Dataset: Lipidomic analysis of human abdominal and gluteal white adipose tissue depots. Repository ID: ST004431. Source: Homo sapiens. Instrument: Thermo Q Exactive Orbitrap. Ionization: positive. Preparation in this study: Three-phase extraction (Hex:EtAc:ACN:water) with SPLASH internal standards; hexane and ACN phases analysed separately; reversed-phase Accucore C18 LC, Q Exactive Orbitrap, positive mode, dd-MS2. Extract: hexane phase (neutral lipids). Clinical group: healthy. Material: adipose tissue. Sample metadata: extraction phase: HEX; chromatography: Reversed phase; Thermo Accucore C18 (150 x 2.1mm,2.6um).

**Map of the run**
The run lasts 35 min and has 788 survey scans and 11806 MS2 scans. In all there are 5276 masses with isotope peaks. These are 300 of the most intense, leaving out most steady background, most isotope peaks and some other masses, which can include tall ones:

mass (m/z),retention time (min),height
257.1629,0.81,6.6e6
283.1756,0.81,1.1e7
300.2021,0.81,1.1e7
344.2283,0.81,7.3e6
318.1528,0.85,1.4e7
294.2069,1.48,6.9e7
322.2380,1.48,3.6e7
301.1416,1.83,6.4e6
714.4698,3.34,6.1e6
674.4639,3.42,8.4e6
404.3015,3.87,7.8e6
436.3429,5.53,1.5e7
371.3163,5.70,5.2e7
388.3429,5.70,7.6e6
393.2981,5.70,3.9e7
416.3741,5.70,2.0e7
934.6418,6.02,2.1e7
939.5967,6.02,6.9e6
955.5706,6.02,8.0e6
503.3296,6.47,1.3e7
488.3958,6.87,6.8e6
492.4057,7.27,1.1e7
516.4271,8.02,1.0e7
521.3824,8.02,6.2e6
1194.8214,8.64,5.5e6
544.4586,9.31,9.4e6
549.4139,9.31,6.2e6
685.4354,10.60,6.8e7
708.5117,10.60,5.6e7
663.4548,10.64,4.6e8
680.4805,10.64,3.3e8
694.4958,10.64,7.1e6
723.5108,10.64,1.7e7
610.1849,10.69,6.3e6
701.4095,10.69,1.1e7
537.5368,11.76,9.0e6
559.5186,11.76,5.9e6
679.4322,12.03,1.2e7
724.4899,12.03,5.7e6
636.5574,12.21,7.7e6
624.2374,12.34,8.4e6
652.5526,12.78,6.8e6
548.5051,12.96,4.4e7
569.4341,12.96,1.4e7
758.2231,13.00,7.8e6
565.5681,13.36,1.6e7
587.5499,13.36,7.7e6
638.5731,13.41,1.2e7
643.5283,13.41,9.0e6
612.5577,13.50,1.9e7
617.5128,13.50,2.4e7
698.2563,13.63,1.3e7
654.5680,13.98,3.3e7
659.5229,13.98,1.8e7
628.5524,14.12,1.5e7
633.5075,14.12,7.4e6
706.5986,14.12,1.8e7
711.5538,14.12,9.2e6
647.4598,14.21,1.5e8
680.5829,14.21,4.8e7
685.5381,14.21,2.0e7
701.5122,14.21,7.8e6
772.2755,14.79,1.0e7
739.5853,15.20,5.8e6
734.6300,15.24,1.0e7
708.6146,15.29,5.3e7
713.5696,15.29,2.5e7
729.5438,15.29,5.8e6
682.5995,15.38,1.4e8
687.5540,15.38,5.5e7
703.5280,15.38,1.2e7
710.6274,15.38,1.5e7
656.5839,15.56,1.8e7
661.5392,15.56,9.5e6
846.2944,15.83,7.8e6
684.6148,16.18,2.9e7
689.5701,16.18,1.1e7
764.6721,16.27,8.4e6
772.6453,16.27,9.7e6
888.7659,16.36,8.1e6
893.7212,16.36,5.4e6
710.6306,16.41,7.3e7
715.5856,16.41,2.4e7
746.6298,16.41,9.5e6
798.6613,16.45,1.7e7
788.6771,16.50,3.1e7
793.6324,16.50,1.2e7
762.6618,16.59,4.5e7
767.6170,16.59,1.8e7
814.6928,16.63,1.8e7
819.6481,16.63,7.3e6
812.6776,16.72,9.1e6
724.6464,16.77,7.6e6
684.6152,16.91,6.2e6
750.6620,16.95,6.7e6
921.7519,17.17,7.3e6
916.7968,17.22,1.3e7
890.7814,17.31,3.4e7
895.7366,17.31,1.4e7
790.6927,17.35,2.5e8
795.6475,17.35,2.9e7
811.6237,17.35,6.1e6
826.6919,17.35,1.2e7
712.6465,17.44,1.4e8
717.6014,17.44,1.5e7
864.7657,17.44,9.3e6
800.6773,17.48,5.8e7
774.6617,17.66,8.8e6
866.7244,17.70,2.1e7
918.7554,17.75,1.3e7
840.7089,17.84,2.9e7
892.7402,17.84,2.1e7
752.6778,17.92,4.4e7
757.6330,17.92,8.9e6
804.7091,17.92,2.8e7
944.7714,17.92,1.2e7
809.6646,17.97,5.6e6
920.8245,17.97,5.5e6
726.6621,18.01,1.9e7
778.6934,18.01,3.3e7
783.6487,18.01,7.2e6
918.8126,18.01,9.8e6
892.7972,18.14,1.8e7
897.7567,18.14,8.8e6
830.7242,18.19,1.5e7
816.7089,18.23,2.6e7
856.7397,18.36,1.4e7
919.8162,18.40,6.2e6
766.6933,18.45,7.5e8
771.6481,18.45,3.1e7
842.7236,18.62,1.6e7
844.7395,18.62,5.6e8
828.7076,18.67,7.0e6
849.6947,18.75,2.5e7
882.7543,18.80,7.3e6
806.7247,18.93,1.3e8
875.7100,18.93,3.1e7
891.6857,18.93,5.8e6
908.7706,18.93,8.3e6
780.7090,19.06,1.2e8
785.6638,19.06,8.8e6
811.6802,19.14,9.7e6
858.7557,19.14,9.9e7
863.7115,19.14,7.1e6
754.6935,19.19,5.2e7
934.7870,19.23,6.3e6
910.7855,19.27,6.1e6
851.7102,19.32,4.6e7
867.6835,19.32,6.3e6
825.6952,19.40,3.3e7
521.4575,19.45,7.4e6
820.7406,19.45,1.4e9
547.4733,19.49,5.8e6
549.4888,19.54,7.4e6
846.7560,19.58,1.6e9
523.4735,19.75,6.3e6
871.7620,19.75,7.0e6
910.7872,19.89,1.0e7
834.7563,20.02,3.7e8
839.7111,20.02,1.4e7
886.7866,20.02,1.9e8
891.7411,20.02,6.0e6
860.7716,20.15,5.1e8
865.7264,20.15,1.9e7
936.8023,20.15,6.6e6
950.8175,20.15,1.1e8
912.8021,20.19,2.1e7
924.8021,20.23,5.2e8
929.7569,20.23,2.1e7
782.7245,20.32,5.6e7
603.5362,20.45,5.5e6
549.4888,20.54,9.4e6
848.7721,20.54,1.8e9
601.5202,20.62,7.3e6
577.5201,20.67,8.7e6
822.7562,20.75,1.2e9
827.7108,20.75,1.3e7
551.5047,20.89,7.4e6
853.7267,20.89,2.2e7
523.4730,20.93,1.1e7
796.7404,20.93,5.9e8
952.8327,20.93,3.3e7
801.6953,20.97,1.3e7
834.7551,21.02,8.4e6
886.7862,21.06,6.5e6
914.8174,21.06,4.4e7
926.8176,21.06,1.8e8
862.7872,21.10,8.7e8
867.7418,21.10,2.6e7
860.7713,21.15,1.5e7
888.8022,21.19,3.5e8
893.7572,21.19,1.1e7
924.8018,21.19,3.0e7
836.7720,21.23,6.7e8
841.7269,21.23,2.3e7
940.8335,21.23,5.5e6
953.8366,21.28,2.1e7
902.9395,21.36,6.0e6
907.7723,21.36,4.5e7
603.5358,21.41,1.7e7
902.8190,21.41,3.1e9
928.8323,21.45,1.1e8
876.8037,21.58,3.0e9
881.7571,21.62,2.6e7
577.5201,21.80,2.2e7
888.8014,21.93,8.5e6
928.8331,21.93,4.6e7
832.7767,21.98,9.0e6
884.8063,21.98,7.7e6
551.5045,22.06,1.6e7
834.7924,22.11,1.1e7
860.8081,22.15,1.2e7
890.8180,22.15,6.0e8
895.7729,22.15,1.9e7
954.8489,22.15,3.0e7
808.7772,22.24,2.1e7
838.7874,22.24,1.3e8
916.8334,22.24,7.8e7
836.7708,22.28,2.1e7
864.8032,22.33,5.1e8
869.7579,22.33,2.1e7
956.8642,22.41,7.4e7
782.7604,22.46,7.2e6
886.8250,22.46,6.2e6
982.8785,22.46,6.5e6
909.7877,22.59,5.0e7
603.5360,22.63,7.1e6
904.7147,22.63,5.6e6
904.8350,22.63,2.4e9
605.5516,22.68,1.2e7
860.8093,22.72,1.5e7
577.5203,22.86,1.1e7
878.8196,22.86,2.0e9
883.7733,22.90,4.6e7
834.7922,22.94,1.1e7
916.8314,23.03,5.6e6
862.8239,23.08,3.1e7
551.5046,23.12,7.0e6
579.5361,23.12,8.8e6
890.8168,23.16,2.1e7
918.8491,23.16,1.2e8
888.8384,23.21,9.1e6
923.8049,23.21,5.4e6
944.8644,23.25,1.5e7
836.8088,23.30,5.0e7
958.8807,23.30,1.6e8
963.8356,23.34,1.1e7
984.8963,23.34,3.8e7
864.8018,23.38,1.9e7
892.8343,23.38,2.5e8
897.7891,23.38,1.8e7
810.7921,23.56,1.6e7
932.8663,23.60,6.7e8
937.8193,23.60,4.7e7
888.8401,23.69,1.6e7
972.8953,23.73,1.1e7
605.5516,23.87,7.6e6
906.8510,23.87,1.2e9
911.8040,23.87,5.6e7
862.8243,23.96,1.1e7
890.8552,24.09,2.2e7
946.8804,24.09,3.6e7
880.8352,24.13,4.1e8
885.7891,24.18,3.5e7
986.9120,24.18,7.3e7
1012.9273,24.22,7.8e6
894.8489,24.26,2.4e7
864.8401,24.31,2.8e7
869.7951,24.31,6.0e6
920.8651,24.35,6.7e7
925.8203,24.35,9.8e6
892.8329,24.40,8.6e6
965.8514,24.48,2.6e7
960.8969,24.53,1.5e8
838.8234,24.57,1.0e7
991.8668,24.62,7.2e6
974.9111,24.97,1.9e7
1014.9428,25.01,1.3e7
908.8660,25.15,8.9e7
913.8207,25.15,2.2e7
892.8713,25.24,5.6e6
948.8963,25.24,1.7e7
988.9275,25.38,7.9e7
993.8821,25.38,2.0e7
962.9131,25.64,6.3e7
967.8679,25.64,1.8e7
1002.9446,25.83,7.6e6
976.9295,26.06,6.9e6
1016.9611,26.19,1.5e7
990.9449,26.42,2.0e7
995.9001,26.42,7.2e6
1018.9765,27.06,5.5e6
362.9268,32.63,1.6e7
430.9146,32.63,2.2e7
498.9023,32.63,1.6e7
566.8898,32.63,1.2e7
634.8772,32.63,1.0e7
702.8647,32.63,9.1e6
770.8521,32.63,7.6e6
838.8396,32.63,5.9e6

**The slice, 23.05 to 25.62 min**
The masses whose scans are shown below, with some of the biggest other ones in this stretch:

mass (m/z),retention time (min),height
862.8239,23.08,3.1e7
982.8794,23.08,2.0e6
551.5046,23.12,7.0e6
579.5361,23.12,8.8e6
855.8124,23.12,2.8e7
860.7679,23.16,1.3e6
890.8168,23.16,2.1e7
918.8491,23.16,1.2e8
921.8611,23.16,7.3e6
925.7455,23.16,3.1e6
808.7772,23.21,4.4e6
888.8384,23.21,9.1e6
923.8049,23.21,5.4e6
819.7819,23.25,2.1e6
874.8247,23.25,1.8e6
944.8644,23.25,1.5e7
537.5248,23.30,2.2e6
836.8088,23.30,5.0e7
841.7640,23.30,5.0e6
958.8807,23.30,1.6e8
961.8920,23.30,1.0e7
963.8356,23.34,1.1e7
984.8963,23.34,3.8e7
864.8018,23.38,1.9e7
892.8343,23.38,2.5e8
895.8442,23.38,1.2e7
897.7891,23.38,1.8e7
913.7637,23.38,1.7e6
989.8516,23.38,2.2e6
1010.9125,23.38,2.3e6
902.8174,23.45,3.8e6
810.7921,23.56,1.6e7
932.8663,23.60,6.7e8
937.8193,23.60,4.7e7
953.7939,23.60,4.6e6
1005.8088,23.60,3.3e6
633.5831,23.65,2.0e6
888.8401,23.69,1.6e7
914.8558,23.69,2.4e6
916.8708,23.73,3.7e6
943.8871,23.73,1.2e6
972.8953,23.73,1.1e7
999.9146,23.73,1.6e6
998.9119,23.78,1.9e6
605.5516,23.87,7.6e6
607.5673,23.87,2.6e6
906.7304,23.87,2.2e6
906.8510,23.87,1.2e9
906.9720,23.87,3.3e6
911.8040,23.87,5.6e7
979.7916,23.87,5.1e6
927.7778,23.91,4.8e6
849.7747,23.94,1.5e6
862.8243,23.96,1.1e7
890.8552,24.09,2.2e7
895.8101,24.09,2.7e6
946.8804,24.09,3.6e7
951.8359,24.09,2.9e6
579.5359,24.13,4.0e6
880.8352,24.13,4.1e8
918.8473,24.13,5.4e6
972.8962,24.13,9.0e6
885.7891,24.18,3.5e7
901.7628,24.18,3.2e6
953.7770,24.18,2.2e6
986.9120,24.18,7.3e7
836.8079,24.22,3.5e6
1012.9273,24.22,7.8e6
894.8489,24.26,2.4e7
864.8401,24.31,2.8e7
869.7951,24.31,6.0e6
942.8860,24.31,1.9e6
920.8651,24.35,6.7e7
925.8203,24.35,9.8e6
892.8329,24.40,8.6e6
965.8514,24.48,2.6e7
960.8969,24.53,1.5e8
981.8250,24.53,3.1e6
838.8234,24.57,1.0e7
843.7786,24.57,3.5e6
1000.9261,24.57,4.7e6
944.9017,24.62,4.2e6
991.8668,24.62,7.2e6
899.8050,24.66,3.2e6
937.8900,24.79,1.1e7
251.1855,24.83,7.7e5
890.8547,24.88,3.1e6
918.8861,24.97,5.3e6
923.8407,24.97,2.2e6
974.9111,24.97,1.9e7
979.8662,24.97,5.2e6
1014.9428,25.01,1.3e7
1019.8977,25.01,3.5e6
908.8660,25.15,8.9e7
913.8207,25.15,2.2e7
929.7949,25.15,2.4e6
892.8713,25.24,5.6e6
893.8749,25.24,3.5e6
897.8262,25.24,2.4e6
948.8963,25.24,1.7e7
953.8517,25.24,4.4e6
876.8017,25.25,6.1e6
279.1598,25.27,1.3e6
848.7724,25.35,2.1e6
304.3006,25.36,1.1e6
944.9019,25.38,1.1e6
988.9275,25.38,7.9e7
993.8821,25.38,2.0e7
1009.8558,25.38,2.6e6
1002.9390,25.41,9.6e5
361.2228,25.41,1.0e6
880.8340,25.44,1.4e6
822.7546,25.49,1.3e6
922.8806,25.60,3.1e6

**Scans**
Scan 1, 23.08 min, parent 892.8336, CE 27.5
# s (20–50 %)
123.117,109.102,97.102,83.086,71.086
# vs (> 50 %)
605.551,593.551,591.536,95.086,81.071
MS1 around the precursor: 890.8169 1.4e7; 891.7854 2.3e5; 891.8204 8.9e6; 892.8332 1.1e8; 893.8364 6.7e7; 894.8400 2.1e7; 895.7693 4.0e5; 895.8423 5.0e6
Lipid: TG 53:1 (C56H106O6, [M+NH4]+).
Peak assignments:
  605.551 = C39H73O4+
  593.551 = C38H73O4+
  591.536 = C38H71O4+
  109.102 = C8H13+
  97.102 = C7H13+
  95.086 = C7H11+
  83.086 = C6H11+
  81.071 = C6H9+
  71.086 = C5H11+

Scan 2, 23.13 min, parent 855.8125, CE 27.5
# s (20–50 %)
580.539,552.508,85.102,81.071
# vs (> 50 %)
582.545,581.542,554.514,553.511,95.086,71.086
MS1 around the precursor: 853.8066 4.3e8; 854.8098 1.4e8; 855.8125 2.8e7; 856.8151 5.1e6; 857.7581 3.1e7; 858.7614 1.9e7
Ion formula C52H107N2O6+; adduct and structure open. This ion alone may not settle the call. (p = 0.97).
Peak assignments:
  95.086 = C7H11+
  85.102 = C6H13+
  81.071 = C6H9+
  71.086 = C5H11+

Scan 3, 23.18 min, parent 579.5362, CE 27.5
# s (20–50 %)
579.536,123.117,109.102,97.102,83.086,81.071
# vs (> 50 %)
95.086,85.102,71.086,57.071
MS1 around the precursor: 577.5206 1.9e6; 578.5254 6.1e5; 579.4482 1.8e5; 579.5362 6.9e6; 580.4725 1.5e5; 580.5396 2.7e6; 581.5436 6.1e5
Ion formula C37H71O4+; adduct and structure open. (p = 1.00). Likely class: Glycerolipids.
Peak assignments:
  579.536 = C37H71O4+ precursor
  109.102 = C8H13+
  97.102 = C7H13+
  95.086 = C7H11+
  85.102 = C6H13+
  83.086 = C6H11+
  81.071 = C6H9+
  71.086 = C5H11+
  57.071 = C4H9+

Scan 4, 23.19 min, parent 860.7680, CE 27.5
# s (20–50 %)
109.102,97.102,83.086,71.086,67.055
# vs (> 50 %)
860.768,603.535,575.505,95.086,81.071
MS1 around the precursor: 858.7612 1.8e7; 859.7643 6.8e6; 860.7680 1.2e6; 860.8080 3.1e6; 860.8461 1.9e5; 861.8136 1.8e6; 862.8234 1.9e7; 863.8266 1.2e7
Ion formula probably C52H103NNaO6+. This ion alone may not settle the call. (p = 0.75) The spectrum may be mixed.
Peak assignments:
  860.768 = C52H103NNaO6+ precursor
  603.535 = C37H72NaO4+
  575.505 = C35H68NaO4+
  109.102 = C8H13+
  97.102 = C7H13+
  95.086 = C7H11+
  83.086 = C6H11+
  81.071 = C6H9+
  71.086 = C5H11+
  67.055 = C5H7+

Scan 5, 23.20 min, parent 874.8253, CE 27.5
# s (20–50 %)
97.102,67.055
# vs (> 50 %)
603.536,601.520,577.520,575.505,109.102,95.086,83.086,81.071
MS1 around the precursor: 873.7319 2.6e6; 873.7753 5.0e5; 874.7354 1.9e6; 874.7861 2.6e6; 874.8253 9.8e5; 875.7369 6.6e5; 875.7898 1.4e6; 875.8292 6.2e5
Ion formula C56H108NO5+; adduct and structure open. This ion alone may not settle the call. (p = 0.96).
Peak assignments:
  603.536 = C39H71O4+
  577.520 = C37H69O4+
  575.505 = C37H67O4+
  109.102 = C8H13+
  97.102 = C7H13+
  95.086 = C7H11+
  83.086 = C6H11+
  81.071 = C6H9+
  67.055 = C5H7+

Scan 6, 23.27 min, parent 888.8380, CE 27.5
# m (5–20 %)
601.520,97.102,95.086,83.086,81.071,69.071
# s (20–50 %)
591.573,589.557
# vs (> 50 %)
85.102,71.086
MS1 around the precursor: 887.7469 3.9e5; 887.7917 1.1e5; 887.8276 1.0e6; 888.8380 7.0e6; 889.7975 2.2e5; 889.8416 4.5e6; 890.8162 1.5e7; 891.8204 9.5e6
Ion formula probably C57H110NO5+.
Peak assignments:
  591.573 = C39H75O3+
  589.557 = C39H73O3+
  97.102 = C7H13+
  95.086 = C7H11+
  85.102 = C6H13+
  83.086 = C6H11+
  81.071 = C6H9+
  71.086 = C5H11+
  69.071 = C5H9+

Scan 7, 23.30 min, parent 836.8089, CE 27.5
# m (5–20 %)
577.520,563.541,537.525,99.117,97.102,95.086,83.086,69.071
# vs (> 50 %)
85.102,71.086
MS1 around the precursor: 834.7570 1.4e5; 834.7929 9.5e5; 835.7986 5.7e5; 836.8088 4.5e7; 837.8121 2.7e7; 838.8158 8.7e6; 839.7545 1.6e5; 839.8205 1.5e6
Likely formula C53H102O5 ([M+NH4]+, ion C53H106NO5+). (p = 0.97). Likely class: Glycerolipids.
Peak assignments:
  563.541 = C37H71O3+
  537.525 = C35H69O3+
  99.117 = C7H15+
  97.102 = C7H13+
  95.086 = C7H11+
  85.102 = C6H13+
  83.086 = C6H11+
  71.086 = C5H11+
  69.071 = C5H9+

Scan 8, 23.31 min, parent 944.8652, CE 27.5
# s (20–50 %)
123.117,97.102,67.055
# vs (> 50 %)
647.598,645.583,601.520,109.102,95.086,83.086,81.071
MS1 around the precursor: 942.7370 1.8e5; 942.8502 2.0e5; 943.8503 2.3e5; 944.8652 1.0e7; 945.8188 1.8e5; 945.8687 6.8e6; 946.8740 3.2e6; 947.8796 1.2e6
Level 3: TG 57:3 | C60H110O6 | [M+NH4]+.
Peak assignments:
  647.598 = C42H79O4+
  645.583 = C42H77O4+
  601.520 = C39H69O4+
  109.102 = C8H13+
  97.102 = C7H13+
  95.086 = C7H11+
  83.086 = C6H11+
  81.071 = C6H9+
  67.055 = C5H7+

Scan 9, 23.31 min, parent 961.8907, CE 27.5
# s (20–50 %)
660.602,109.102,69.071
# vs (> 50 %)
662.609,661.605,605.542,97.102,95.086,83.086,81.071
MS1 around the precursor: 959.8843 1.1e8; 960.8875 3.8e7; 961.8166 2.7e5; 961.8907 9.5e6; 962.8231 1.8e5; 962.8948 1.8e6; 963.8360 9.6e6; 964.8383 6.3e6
Ion formula C60H117N2O6+; adduct and structure open. This ion alone may not settle the call. (p = 0.97).
Peak assignments:
  661.605 = C42H79NO4+•
  605.542 = C38H71NO4+•
  109.102 = C8H13+
  97.102 = C7H13+
  95.086 = C7H11+
  83.086 = C6H11+
  81.071 = C6H9+
  69.071 = C5H9+

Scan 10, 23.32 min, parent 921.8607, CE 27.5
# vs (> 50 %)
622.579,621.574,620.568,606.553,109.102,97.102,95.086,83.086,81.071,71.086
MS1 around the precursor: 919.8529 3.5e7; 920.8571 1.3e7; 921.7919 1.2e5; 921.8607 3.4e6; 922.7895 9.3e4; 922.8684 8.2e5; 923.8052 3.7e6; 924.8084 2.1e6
Ion formula C57H113N2O6+; adduct and structure open. This ion alone may not settle the call. (p = 0.98).
Peak assignments:
  622.579 = C39H76NO4+
  109.102 = C8H13+
  97.102 = C7H13+
  95.086 = C7H11+
  83.086 = C6H11+
  81.071 = C6H9+
  71.086 = C5H11+

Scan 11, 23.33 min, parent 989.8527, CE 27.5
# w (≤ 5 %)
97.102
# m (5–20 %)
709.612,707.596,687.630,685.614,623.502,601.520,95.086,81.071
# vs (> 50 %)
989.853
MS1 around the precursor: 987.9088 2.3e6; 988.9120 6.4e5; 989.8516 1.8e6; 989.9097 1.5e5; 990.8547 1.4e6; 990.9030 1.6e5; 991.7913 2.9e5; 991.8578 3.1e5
Likely formula C63H114O6 ([M+Na]+, ion C63H114NaO6+). (p = 0.92). Likely class: Glycerolipids.
Peak assignments:
  989.853 = C63H114NaO6+ precursor
  709.612 = C45H82NaO4+
  707.596 = C45H80NaO4+
  685.614 = C43H82NaO4+
  623.502 = C39H68NaO4+
  97.102 = C7H13+
  95.086 = C7H11+
  81.071 = C6H9+

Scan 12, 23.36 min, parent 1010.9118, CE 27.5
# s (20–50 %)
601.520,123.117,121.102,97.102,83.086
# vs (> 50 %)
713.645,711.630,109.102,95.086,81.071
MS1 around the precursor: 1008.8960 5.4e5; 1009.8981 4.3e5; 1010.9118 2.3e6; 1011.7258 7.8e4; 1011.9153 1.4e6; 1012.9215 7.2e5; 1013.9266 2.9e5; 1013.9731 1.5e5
Level 3: TG 62:5 | C65H116O6 | [M+NH4]+.
Peak assignments:
  713.645 = C47H85O4+
  711.630 = C47H83O4+
  601.520 = C39H69O4+
  109.102 = C8H13+
  97.102 = C7H13+
  95.086 = C7H11+
  83.086 = C6H11+
  81.071 = C6H9+

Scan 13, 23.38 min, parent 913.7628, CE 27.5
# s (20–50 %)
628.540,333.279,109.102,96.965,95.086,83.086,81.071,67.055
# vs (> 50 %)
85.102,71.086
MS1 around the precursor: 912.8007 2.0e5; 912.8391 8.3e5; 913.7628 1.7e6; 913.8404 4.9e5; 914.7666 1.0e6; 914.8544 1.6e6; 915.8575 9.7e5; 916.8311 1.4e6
This mass peaks at the same time as that of scan 1, and the two masses fit one molecule, C56H106O6, as [M+NH4]+ there and [M+K]+ here. That would make the ion C56H106KO6+.
Peak assignments:
  109.102 = C8H13+
  95.086 = C7H11+
  85.102 = C6H13+
  83.086 = C6H11+
  81.071 = C6H9+
  71.086 = C5H11+
  67.055 = C5H7+

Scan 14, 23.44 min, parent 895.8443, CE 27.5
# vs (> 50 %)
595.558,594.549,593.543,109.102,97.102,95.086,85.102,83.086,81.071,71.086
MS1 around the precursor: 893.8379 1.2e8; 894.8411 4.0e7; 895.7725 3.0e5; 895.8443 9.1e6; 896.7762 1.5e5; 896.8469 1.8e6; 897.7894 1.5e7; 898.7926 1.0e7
Ion formula C55H111N2O6+; adduct and structure open. This ion alone may not settle the call. (p = 0.96).
Peak assignments:
  594.549 = C37H72NO4+
  109.102 = C8H13+
  97.102 = C7H13+
  95.086 = C7H11+
  85.102 = C6H13+
  83.086 = C6H11+
  81.071 = C6H9+
  71.086 = C5H11+

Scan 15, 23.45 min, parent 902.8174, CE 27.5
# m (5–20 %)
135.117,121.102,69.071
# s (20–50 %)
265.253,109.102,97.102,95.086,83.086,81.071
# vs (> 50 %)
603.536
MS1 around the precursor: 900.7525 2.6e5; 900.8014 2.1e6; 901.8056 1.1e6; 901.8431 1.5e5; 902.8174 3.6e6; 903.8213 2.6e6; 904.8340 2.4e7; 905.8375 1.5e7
Likely formula C57H104O6 ([M+NH4]+, ion C57H108NO6+). (p = 1.00). Likely class: Glycerolipids.
Peak assignments:
  603.536 = C39H71O4+
  265.253 = C18H33O+
  109.102 = C8H13+
  97.102 = C7H13+
  95.086 = C7H11+
  83.086 = C6H11+
  81.071 = C6H9+
  69.071 = C5H9+

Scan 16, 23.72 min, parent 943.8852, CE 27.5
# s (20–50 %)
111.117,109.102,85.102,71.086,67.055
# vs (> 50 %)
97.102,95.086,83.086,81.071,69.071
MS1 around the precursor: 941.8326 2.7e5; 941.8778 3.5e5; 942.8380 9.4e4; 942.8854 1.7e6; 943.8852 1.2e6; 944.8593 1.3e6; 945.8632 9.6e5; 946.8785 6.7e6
By mass alone: 111.117 C8H15+, 109.102 C8H13+, 97.102 C7H13+, 95.086 C7H11+, 85.102 C6H13+, 83.086 C6H11+, 81.071 C6H9+, 71.086 C5H11+, 69.071 C5H9+, 67.055 C5H7+.

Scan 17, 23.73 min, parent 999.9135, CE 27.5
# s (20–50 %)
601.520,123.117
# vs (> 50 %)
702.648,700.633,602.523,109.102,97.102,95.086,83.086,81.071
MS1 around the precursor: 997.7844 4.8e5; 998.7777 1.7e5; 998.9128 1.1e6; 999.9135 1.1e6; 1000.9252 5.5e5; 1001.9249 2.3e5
Ion formula probably C64H120NO6+.

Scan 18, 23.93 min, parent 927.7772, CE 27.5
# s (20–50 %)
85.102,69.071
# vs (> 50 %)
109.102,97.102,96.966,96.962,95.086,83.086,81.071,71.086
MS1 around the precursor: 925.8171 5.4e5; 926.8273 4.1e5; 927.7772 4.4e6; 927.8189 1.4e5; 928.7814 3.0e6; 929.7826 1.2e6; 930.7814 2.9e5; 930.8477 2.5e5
Ion formula probably C57H108KO6+.
Peak assignments:
  109.102 = C8H13+
  97.102 = C7H13+
  95.086 = C7H11+
  85.102 = C6H13+
  83.086 = C6H11+
  81.071 = C6H9+
  71.086 = C5H11+
  69.071 = C5H9+

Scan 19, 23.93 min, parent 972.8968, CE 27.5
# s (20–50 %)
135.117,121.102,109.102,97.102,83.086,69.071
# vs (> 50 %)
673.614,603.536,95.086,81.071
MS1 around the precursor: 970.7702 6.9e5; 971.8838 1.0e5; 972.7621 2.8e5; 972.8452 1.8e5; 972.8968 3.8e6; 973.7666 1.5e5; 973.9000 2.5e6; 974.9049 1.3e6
[M+NH4]+ of TG 59:3, C62H114O6 (rule-based lipid annotation).
Peak assignments:
  673.614 = C44H81O4+
  603.536 = C39H71O4+
  109.102 = C8H13+
  97.102 = C7H13+
  95.086 = C7H11+
  83.086 = C6H11+
  81.071 = C6H9+
  69.071 = C5H9+

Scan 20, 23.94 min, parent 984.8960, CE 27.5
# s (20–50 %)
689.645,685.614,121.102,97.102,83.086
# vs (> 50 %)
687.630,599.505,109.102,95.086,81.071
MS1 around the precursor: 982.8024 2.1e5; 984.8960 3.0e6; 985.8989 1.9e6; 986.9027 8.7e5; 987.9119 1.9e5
This mass peaks at the same time as that of scan 11, and the two masses fit one molecule, C63H114O6, as [M+Na]+ there and [M+NH4]+ here. triacylglycerol; TG 60:4; C63H114O6; [M+NH4]+.
Peak assignments:
  689.645 = C45H85O4+
  687.630 = C45H83O4+
  685.614 = C45H81O4+
  599.505 = C39H67O4+
  109.102 = C8H13+
  97.102 = C7H13+
  95.086 = C7H11+
  83.086 = C6H11+
  81.071 = C6H9+

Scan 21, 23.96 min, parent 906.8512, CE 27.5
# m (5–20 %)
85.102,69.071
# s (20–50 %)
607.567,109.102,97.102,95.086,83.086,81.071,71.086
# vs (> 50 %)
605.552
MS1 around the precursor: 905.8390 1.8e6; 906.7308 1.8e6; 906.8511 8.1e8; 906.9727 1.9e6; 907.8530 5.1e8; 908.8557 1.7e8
Elutes with scan 18, and the two masses fit one molecule, C57H108O6, as [M+K]+ there and [M+NH4]+ here. Level 3: TG 54:1 | C57H108O6 | [M+NH4]+.
Peak assignments:
  607.567 = C39H75O4+
  605.552 = C39H73O4+
  109.102 = C8H13+
  97.102 = C7H13+
  95.086 = C7H11+
  85.102 = C6H13+
  83.086 = C6H11+
  81.071 = C6H9+
  71.086 = C5H11+
  69.071 = C5H9+

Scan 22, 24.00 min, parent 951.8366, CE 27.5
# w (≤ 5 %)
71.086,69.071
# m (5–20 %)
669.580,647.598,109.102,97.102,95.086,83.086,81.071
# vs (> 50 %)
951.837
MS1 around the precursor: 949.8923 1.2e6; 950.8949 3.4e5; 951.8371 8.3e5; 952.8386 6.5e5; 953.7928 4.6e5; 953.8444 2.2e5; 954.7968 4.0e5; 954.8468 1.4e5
Ion formula probably C60H112NaO6+. (p = 0.87). Likely class: Glycerolipids.
Peak assignments:
  951.837 = C60H112NaO6+ precursor
  109.102 = C8H13+
  97.102 = C7H13+
  95.086 = C7H11+
  83.086 = C6H11+
  81.071 = C6H9+
  71.086 = C5H11+
  69.071 = C5H9+

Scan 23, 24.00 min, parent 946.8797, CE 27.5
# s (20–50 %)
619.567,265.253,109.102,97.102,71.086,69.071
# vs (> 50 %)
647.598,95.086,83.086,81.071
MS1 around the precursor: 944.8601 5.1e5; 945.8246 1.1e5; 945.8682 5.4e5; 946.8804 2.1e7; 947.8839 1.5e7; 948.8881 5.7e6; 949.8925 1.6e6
Level 3: TG 57:2 | C60H112O6 | [M+NH4]+.
Peak assignments:
  647.598 = C42H79O4+
  619.567 = C40H75O4+
  265.253 = C18H33O+
  109.102 = C8H13+
  97.102 = C7H13+
  95.086 = C7H11+
  83.086 = C6H11+
  81.071 = C6H9+
  71.086 = C5H11+
  69.071 = C5H9+

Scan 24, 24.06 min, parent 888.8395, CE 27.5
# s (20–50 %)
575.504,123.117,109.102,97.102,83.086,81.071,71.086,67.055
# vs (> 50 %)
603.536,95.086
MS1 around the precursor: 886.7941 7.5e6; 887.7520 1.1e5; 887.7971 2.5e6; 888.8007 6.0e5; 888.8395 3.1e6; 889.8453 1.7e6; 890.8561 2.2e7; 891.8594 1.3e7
Ion formula probably C57H110NO5+.
Peak assignments:
  603.536 = C39H71O4+
  575.504 = C37H67O4+
  109.102 = C8H13+
  97.102 = C7H13+
  95.086 = C7H11+
  83.086 = C6H11+
  81.071 = C6H9+
  71.086 = C5H11+
  67.055 = C5H7+

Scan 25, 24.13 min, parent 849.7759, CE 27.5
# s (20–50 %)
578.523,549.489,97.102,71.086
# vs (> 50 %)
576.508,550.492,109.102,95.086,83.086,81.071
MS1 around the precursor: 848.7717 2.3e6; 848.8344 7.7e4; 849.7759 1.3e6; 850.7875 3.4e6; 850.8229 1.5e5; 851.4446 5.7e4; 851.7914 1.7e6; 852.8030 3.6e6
Ion formula C53H102NO6+; adduct and structure open. (p = 0.98) Likely class: Glycerolipids. The selected precursor is its M+1 isotope peak.

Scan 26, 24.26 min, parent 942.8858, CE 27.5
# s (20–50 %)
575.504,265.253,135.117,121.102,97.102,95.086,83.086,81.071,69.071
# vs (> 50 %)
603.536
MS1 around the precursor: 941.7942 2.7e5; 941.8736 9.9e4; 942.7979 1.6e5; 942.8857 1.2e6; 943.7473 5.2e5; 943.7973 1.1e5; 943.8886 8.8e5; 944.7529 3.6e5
Ion formula probably C61H116NO5+. This ion alone may not settle the call. (p = 0.90).
Peak assignments:
  603.536 = C39H71O4+
  575.504 = C37H67O4+
  265.253 = C18H33O+
  97.102 = C7H13+
  95.086 = C7H11+
  83.086 = C6H11+
  81.071 = C6H9+
  69.071 = C5H9+

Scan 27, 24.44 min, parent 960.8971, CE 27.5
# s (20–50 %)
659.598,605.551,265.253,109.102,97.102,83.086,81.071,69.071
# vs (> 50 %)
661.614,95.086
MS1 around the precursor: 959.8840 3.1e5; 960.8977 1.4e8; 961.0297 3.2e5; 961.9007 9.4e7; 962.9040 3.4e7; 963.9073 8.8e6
[M+NH4]+ of TG 58:2, C61H114O6 (rule-based lipid annotation). Only the total of carbons and double bonds is known.
Peak assignments:
  661.614 = C43H81O4+
  659.598 = C43H79O4+
  605.551 = C39H73O4+
  265.253 = C18H33O+
  109.102 = C8H13+
  97.102 = C7H13+
  95.086 = C7H11+
  83.086 = C6H11+
  81.071 = C6H9+
  69.071 = C5H9+

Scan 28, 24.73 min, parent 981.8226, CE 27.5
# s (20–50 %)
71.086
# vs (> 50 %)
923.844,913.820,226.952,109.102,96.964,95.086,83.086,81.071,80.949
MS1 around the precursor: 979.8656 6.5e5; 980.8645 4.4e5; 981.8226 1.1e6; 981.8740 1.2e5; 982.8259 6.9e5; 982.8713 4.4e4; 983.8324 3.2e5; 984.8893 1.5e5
This mass peaks at the same time as that of scan 27, and the two masses fit one molecule, C61H114O6, as [M+NH4]+ there and [M+K]+ here. That would make the ion C61H114KO6+.

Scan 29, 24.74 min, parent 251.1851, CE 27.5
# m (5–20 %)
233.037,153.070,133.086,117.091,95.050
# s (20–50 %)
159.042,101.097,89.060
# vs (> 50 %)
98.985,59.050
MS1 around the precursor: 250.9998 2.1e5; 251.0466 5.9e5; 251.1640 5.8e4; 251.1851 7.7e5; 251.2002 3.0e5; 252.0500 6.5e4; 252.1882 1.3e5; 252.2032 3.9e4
Likely formula C12H26O5 ([M+H]+, ion C12H27O5+). (p = 0.96) The spectrum may be mixed.
Peak assignments:
  133.086 = C6H13O3+
  117.091 = C6H13O2+
  101.097 = C6H13O+
  95.050 = C6H7O+
  89.060 = C4H9O2+
  59.050 = C3H7O+

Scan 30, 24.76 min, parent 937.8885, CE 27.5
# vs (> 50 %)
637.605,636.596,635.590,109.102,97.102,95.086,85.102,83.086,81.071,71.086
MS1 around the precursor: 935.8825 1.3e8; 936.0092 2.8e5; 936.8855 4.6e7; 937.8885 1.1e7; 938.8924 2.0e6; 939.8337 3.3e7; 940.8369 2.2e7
Ion formula probably C58H117N2O6+. This ion alone may not settle the call. (p = 0.88).
Peak assignments:
  636.596 = C40H78NO4+
  109.102 = C8H13+
  97.102 = C7H13+
  95.086 = C7H11+
  85.102 = C6H13+
  83.086 = C6H11+
  81.071 = C6H9+
  71.086 = C5H11+

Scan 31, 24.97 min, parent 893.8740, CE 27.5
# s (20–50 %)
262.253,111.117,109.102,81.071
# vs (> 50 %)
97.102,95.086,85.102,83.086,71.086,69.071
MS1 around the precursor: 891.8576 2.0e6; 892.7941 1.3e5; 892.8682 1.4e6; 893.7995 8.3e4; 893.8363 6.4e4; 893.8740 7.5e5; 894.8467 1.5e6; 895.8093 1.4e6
By mass alone: 111.117 C8H15+, 109.102 C8H13+, 97.102 C7H13+, 95.086 C7H11+, 85.102 C6H13+, 83.086 C6H11+, 81.071 C6H9+, 71.086 C5H11+, 69.071 C5H9+.

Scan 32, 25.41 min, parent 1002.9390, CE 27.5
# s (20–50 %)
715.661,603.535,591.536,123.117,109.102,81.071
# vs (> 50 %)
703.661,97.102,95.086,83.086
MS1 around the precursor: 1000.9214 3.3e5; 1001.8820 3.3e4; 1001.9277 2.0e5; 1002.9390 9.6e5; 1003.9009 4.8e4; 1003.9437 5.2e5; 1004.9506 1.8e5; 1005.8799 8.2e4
Ion formula probably C64H124NO6+.
Peak assignments:
  715.661 = C47H87O4+
  703.661 = C46H87O4+
  591.536 = C38H71O4+
  109.102 = C8H13+
  97.102 = C7H13+
  95.086 = C7H11+
  83.086 = C6H11+
  81.071 = C6H9+

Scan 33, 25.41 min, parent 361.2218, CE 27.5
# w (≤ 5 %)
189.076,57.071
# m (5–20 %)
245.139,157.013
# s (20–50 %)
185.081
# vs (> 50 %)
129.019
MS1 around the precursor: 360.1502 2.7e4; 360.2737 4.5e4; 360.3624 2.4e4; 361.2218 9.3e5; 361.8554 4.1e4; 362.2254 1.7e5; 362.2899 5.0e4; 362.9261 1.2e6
Tributyl citrate, C18H32O7, [M+H]+, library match (level 2). SMILES CCCCOC(=O)CC(O)(CC(=O)OCCCC)C(=O)OCCCC.
Peak assignments:
  185.081 = C9H13O4+
  157.013 = C6H5O5+
  129.019 = C5H5O4+
  57.071 = C4H9+

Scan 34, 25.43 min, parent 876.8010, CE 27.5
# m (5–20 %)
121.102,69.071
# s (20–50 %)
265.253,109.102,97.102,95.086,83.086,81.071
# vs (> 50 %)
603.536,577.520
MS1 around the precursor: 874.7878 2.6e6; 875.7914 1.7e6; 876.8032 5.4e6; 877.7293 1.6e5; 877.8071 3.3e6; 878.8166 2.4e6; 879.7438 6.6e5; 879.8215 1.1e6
triacylglycerol; TG 52:2; C55H102O6; [M+NH4]+.
Peak assignments:
  603.536 = C39H71O4+
  577.520 = C37H69O4+
  265.253 = C18H33O+
  109.102 = C8H13+
  97.102 = C7H13+
  95.086 = C7H11+
  83.086 = C6H11+
  81.071 = C6H9+
  69.071 = C5H9+

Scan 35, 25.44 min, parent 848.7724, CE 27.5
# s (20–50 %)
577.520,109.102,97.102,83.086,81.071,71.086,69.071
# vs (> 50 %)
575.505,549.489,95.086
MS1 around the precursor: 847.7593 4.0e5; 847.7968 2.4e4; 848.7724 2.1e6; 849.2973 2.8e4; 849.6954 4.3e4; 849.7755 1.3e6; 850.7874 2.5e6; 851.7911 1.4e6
Level 3: TG 50:2 | C53H98O6 | [M+NH4]+.
Peak assignments:
  577.520 = C37H69O4+
  575.505 = C37H67O4+
  549.489 = C35H65O4+
  109.102 = C8H13+
  97.102 = C7H13+
  95.086 = C7H11+
  83.086 = C6H11+
  81.071 = C6H9+
  71.086 = C5H11+
  69.071 = C5H9+

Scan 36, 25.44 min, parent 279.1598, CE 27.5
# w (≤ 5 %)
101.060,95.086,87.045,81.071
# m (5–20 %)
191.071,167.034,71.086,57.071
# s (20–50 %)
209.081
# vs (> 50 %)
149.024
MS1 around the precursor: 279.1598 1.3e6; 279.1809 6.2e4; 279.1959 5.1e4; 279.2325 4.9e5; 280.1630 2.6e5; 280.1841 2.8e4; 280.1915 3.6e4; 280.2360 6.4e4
Likely formula C16H22O4 ([M+H]+, ion C16H23O4+). (p = 0.97). Likely class: Benzene and substituted derivatives.
Peak assignments:
  209.081 = C11H13O4+ loss of C5H10
  191.071 = C11H11O3+ loss of C5H12O
  167.034 = C8H7O4+
  149.024 = C8H5O3+
  95.086 = C7H11+
  81.071 = C6H9+
  71.086 = C5H11+
  57.071 = C4H9+
Candidates for C16H22O4 [M+H]+, with the chance of each:
  2-O-pentan-2-yl 1-O-propyl benzene-1,2-dicarboxylate, CCCOC(=O)c1ccccc1C(=O)OC(C)CCC (6%)
  Dibutyl phthalate, CCCCOC(=O)c1ccccc1C(=O)OCCCC (4%)
  Diisobutyl phthalate, CC(C)COC(=O)c1ccccc1C(=O)OCC(C)C (3%)
  something else (87%)

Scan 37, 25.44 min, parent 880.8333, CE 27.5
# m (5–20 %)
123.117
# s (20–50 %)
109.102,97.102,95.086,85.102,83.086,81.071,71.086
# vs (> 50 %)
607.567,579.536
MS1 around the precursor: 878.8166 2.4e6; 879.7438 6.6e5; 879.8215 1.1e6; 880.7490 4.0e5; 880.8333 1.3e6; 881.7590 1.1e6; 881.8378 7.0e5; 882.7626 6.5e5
Level 3: TG 52:0 | C55H106O6 | [M+NH4]+. Sum composition; the individual chains are not resolved.
Peak assignments:
  579.536 = C37H71O4+
  109.102 = C8H13+
  97.102 = C7H13+
  95.086 = C7H11+
  85.102 = C6H13+
  83.086 = C6H11+
  81.071 = C6H9+
  71.086 = C5H11+

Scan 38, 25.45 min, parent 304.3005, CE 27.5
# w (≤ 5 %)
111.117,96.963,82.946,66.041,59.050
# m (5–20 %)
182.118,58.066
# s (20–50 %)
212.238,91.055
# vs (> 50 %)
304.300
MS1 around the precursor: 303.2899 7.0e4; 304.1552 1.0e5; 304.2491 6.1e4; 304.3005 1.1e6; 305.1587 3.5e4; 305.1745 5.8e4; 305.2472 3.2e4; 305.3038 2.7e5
Benzododecinium, CCCCCCCCCCCC[N+](C)(C)Cc1ccccc1 or a close isomer (C21H38N, [M]+). (p = 0.99).
Peak assignments:
  304.300 = C21H38N+ precursor
  212.238 = C14H30N+ loss of C7H8
  111.117 = C8H15+
  91.055 = C7H7+
  58.066 = C3H8N+

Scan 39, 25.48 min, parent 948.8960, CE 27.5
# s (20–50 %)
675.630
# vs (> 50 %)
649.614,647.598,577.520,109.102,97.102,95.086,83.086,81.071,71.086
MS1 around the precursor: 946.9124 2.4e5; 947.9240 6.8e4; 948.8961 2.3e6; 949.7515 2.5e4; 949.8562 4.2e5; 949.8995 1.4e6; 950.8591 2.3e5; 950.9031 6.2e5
[M+NH4]+ of TG 57:1, C60H114O6 (rule-based lipid annotation).
Peak assignments:
  675.630 = C44H83O4+
  649.614 = C42H81O4+
  647.598 = C42H79O4+
  577.520 = C37H69O4+
  109.102 = C8H13+
  97.102 = C7H13+
  95.086 = C7H11+
  83.086 = C6H11+
  81.071 = C6H9+
  71.086 = C5H11+

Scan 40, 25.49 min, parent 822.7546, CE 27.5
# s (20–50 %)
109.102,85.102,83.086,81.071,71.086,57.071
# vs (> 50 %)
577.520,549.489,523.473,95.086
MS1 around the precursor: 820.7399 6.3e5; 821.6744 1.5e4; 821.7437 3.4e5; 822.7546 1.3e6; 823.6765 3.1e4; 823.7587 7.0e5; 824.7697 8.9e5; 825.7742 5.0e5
[M+NH4]+ of TG 48:1, C51H96O6 (rule-based lipid annotation). Sum composition; the individual chains are not resolved.
Peak assignments:
  577.520 = C37H69O4+
  549.489 = C35H65O4+
  523.473 = C33H63O4+
  109.102 = C8H13+
  95.086 = C7H11+
  85.102 = C6H13+
  83.086 = C6H11+
  81.071 = C6H9+
  71.086 = C5H11+
  57.071 = C4H9+

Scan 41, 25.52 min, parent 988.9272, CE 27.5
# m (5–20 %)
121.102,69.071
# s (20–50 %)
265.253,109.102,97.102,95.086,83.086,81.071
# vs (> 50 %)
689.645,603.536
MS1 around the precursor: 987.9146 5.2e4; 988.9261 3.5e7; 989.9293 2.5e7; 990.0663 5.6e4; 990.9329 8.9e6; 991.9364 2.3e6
Lipid: TG 60:2 (C63H118O6, [M+NH4]+). Sum composition; the individual chains are not resolved.
Peak assignments:
  689.645 = C45H85O4+
  603.536 = C39H71O4+
  265.253 = C18H33O+
  109.102 = C8H13+
  97.102 = C7H13+
  95.086 = C7H11+
  83.086 = C6H11+
  81.071 = C6H9+
  69.071 = C5H9+

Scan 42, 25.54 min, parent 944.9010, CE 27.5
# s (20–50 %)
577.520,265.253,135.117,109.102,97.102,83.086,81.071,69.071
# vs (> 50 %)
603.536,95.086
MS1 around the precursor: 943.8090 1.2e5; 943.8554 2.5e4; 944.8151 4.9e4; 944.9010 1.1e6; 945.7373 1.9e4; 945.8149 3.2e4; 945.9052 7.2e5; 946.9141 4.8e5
Ion formula C61H118NO5+; adduct and structure open. This ion alone may not settle the call. (p = 0.94).
Peak assignments:
  603.536 = C39H71O4+
  577.520 = C37H69O4+
  265.253 = C18H33O+
  109.102 = C8H13+
  97.102 = C7H13+
  95.086 = C7H11+
  83.086 = C6H11+
  81.071 = C6H9+
  69.071 = C5H9+

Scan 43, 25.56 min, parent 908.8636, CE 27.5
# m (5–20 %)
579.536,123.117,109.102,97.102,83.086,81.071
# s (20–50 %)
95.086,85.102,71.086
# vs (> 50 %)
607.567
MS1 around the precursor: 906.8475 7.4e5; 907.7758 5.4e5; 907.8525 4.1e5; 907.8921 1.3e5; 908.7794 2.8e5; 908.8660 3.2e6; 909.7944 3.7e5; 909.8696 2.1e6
triacylglycerol; TG 54:0; C57H110O6; [M+NH4]+.
Peak assignments:
  607.567 = C39H75O4+
  579.536 = C37H71O4+
  109.102 = C8H13+
  97.102 = C7H13+
  95.086 = C7H11+
  85.102 = C6H13+
  83.086 = C6H11+
  81.071 = C6H9+
  71.086 = C5H11+

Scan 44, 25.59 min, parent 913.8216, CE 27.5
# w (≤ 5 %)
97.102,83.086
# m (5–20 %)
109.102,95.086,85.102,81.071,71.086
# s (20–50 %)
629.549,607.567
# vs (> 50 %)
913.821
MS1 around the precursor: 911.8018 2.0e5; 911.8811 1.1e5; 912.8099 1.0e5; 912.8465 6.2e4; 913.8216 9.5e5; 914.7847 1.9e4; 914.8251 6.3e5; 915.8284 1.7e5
Comes out with scan 43, and together they fit one molecule, C57H110O6, as [M+NH4]+ there and [M+Na]+ here. The ion is then C57H110NaO6+.
Peak assignments:
  913.821 = C57H110NaO6+ precursor
  629.549 = C39H74NaO4+
  109.102 = C8H13+
  97.102 = C7H13+
  95.086 = C7H11+
  85.102 = C6H13+
  83.086 = C6H11+
  81.071 = C6H9+
  71.086 = C5H11+

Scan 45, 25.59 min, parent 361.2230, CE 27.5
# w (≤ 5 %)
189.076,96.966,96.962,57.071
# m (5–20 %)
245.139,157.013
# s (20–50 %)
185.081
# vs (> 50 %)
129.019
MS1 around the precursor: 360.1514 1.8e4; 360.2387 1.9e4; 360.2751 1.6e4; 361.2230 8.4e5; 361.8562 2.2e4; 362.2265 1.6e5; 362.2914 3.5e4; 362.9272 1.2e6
Tributyl citrate, C18H32O7, [M+H]+, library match (level 2). SMILES CCCCOC(=O)CC(O)(CC(=O)OCCCC)C(=O)OCCCC. Compound class: Organic acids and derivatives > Carboxylic acids and derivatives.
Peak assignments:
  185.081 = C9H13O4+
  157.013 = C6H5O5+
  129.019 = C5H5O4+
  57.071 = C4H9+

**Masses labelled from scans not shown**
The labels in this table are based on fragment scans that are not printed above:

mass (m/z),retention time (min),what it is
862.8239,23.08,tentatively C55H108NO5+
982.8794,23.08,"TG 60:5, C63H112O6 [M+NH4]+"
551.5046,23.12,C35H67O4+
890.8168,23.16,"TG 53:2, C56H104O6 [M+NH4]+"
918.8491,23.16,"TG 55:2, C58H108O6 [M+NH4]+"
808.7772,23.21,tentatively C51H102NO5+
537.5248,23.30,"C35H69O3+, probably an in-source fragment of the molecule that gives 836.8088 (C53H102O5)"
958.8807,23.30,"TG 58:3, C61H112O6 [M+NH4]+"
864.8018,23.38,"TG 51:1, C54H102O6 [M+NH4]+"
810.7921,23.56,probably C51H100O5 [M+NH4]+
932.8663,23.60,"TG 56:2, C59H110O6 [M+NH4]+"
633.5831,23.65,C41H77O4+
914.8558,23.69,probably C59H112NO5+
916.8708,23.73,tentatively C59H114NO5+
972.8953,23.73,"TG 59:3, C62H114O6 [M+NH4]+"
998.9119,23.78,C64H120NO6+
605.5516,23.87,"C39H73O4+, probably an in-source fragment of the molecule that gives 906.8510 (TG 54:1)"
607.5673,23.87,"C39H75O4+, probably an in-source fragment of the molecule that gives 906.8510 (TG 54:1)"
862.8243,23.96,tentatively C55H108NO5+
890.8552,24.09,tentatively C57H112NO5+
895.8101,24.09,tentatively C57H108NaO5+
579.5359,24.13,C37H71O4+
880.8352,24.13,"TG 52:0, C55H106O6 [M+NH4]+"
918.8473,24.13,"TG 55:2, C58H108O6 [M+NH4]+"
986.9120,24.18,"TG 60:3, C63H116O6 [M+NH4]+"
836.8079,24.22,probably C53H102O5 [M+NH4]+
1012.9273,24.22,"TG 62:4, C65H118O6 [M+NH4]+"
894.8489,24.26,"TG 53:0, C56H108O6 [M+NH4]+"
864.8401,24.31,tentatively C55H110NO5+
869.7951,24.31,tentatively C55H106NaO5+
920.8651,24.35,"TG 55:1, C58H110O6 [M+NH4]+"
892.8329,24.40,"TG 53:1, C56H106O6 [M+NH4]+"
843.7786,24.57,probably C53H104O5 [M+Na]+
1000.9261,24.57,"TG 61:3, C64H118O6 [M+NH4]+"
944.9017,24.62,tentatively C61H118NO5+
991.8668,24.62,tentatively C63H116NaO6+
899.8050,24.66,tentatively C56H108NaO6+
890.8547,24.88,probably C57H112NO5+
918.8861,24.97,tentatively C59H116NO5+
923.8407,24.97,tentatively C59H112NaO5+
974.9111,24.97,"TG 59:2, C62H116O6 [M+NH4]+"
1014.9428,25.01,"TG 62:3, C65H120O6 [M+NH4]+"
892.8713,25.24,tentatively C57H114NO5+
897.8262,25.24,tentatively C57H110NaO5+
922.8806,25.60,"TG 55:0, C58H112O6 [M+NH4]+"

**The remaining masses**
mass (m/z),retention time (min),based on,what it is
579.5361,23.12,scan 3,C37H71O4+
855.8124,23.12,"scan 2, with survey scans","probably an isotope peak of 852.8038, and not the ion that its scan alone suggests"
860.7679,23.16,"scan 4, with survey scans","probably an isotope peak of 857.7581, and not the ion that its scan alone suggests"
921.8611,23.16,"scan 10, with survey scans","probably an isotope peak of 918.8491, and not the ion that its scan alone suggests"
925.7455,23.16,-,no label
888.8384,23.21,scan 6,tentatively C57H110NO5+
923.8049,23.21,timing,probably [M+Na]+ of the molecule that gives 918.8491 (TG 55:2)
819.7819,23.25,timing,probably [M+H]+ of the molecule that gives 836.8088 (C53H102O5)
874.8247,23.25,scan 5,probably C56H108NO5+
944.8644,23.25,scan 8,"TG 57:3, C60H110O6 [M+NH4]+"
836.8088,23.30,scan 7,probably C53H102O5 [M+NH4]+
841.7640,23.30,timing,probably [M+Na]+ of the molecule that gives 836.8088 (C53H102O5)
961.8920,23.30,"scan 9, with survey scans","probably an isotope peak of 958.8807, and not the ion that its scan alone suggests"
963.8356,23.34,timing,probably [M+Na]+ of the molecule that gives 958.8807 (TG 58:3)
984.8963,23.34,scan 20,"TG 60:4, C63H114O6 [M+NH4]+"
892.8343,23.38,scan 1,"TG 53:1, C56H106O6 [M+NH4]+"
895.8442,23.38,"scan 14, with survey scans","probably an isotope peak of 892.8343, and not the ion that its scan alone suggests"
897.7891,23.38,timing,probably [M+Na]+ of the molecule that gives 892.8343 (TG 53:1)
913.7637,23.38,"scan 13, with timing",probably [M+K]+ of the molecule that gives 892.8343 (TG 53:1)
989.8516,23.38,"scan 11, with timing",probably [M+Na]+ of the molecule that gives 984.8963 (TG 60:4)
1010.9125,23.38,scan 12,"TG 62:5, C65H116O6 [M+NH4]+"
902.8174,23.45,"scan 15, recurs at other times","probably C57H104O6 [M+NH4]+ (perhaps background, or a peak's tail)"
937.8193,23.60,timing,probably [M+Na]+ of the molecule that gives 932.8663 (TG 56:2)
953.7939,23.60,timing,probably [M+K]+ of the molecule that gives 932.8663 (TG 56:2)
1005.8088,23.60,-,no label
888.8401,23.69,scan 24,tentatively C57H110NO5+
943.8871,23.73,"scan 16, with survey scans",probably an isotope peak of 942.8854
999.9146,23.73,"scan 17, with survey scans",probably an isotope peak of 998.9119
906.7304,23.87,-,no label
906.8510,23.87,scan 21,"TG 54:1, C57H108O6 [M+NH4]+"
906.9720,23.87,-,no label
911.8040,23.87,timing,probably [M+Na]+ of the molecule that gives 906.8510 (TG 54:1)
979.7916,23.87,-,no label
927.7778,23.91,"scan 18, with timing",probably [M+K]+ of the molecule that gives 906.8510 (TG 54:1)
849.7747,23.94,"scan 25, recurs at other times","perhaps an isotope peak of C53H102NO6+ (perhaps background, or a peak's tail)"
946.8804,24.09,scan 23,"TG 57:2, C60H112O6 [M+NH4]+"
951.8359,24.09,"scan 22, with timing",probably [M+Na]+ of the molecule that gives 946.8804 (TG 57:2)
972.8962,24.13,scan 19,"TG 59:3, C62H114O6 [M+NH4]+"
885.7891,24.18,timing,probably [M+Na]+ of the molecule that gives 880.8352 (TG 52:0)
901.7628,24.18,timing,probably [M+K]+ of the molecule that gives 880.8352 (TG 52:0)
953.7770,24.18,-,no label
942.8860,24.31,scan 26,tentatively C61H116NO5+
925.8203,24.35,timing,probably [M+Na]+ of the molecule that gives 920.8651 (TG 55:1)
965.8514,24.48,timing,probably [M+Na]+ of the molecule that gives 960.8969 (TG 58:2)
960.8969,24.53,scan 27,"TG 58:2, C61H114O6 [M+NH4]+"
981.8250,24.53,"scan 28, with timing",probably [M+K]+ of the molecule that gives 960.8969 (TG 58:2)
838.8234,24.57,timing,probably [M+NH4]+ of the molecule that gives 843.7786 (C53H104O5)
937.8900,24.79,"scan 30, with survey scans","probably an isotope peak of 934.8815, and not the ion that its scan alone suggests"
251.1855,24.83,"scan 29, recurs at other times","probably C12H26O5 [M+H]+ (the spectrum may be mixed) (perhaps background, or a peak's tail)"
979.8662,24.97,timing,probably [M+Na]+ of the molecule that gives 974.9111 (TG 59:2)
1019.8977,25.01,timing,probably [M+Na]+ of the molecule that gives 1014.9428 (TG 62:3)
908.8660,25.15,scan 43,"TG 54:0, C57H110O6 [M+NH4]+"
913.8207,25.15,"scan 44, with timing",probably [M+Na]+ of the molecule that gives 908.8660 (TG 54:0)
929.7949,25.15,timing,probably [M+K]+ of the molecule that gives 908.8660 (TG 54:0)
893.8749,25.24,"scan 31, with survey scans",probably an isotope peak of 892.8713
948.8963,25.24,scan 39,"TG 57:1, C60H114O6 [M+NH4]+"
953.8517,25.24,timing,probably [M+Na]+ of the molecule that gives 948.8963 (TG 57:1)
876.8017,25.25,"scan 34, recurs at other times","TG 52:2, C55H102O6 [M+NH4]+ (perhaps background, or a peak's tail)"
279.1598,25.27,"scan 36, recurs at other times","probably C16H22O4 [M+H]+ (perhaps background, or a peak's tail)"
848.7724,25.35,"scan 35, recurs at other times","TG 50:2, C53H98O6 [M+NH4]+ (perhaps background, or a peak's tail)"
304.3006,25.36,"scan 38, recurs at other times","Benzododecinium or an isomer, C21H38N [M]+, usually a lab contaminant (perhaps background, or a peak's tail)"
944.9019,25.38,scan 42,probably C61H118NO5+
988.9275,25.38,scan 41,"TG 60:2, C63H118O6 [M+NH4]+"
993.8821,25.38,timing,probably [M+Na]+ of the molecule that gives 988.9275 (TG 60:2)
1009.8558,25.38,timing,probably [M+K]+ of the molecule that gives 988.9275 (TG 60:2)
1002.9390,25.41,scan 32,tentatively C64H124NO6+
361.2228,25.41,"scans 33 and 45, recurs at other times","putatively Tributyl citrate, C18H32O7 [M+H]+, usually a lab contaminant (perhaps background, or a peak's tail)"
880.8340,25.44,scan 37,"TG 52:0, C55H106O6 [M+NH4]+"
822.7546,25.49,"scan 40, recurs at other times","TG 48:1, C51H96O6 [M+NH4]+ (perhaps background, or a peak's tail)"

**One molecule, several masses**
- At 23.16 min, 2 masses probably come from one molecule, TG 55:2 (C58H108O6): 918.8491 [M+NH4]+ and 923.8049 [M+Na]+.
- At 23.30 min, 2 masses probably come from one molecule, TG 58:3 (C61H112O6): 958.8807 [M+NH4]+ and 963.8356 [M+Na]+.
- At 23.30 min, 4 masses probably come from one molecule, C53H102O5: 836.8088 [M+NH4]+, 819.7819 [M+H]+, 841.7640 [M+Na]+ and 537.5248 fragment.
- At 23.34 min, 2 masses probably come from one molecule, TG 60:4 (C63H114O6): 984.8963 [M+NH4]+ and 989.8516 [M+Na]+.
- At 23.38 min, 3 masses probably come from one molecule, TG 53:1 (C56H106O6): 892.8343 [M+NH4]+, 897.7891 [M+Na]+ and 913.7637 [M+K]+.
- At 23.60 min, 3 masses probably come from one molecule, TG 56:2 (C59H110O6): 932.8663 [M+NH4]+, 937.8193 [M+Na]+ and 953.7939 [M+K]+.
- At 23.87 min, 5 masses probably come from one molecule, TG 54:1 (C57H108O6): 906.8510 [M+NH4]+, 911.8040 [M+Na]+, 927.7778 [M+K]+, 605.5516 fragment and 607.5673 fragment.
- At 24.09 min, 2 masses probably come from one molecule, TG 57:2 (C60H112O6): 946.8804 [M+NH4]+ and 951.8359 [M+Na]+.
- At 24.13 min, 3 masses probably come from one molecule, TG 52:0 (C55H106O6): 880.8352 [M+NH4]+, 885.7891 [M+Na]+ and 901.7628 [M+K]+.
- At 24.35 min, 2 masses probably come from one molecule, TG 55:1 (C58H110O6): 920.8651 [M+NH4]+ and 925.8203 [M+Na]+.
- At 24.53 min, 3 masses probably come from one molecule, TG 58:2 (C61H114O6): 960.8969 [M+NH4]+, 965.8514 [M+Na]+ and 981.8250 [M+K]+.
- At 24.57 min, 2 masses probably come from one molecule, C53H104O5: 843.7786 [M+Na]+ and 838.8234 [M+NH4]+.
- At 24.97 min, 2 masses probably come from one molecule, TG 59:2 (C62H116O6): 974.9111 [M+NH4]+ and 979.8662 [M+Na]+.
- At 25.01 min, 2 masses probably come from one molecule, TG 62:3 (C65H120O6): 1014.9428 [M+NH4]+ and 1019.8977 [M+Na]+.
- At 25.15 min, 3 masses probably come from one molecule, TG 54:0 (C57H110O6): 908.8660 [M+NH4]+, 913.8207 [M+Na]+ and 929.7949 [M+K]+.
- At 25.24 min, 2 masses probably come from one molecule, TG 57:1 (C60H114O6): 948.8963 [M+NH4]+ and 953.8517 [M+Na]+.
- At 25.38 min, 3 masses probably come from one molecule, TG 60:2 (C63H118O6): 988.9275 [M+NH4]+, 993.8821 [M+Na]+ and 1009.8558 [M+K]+.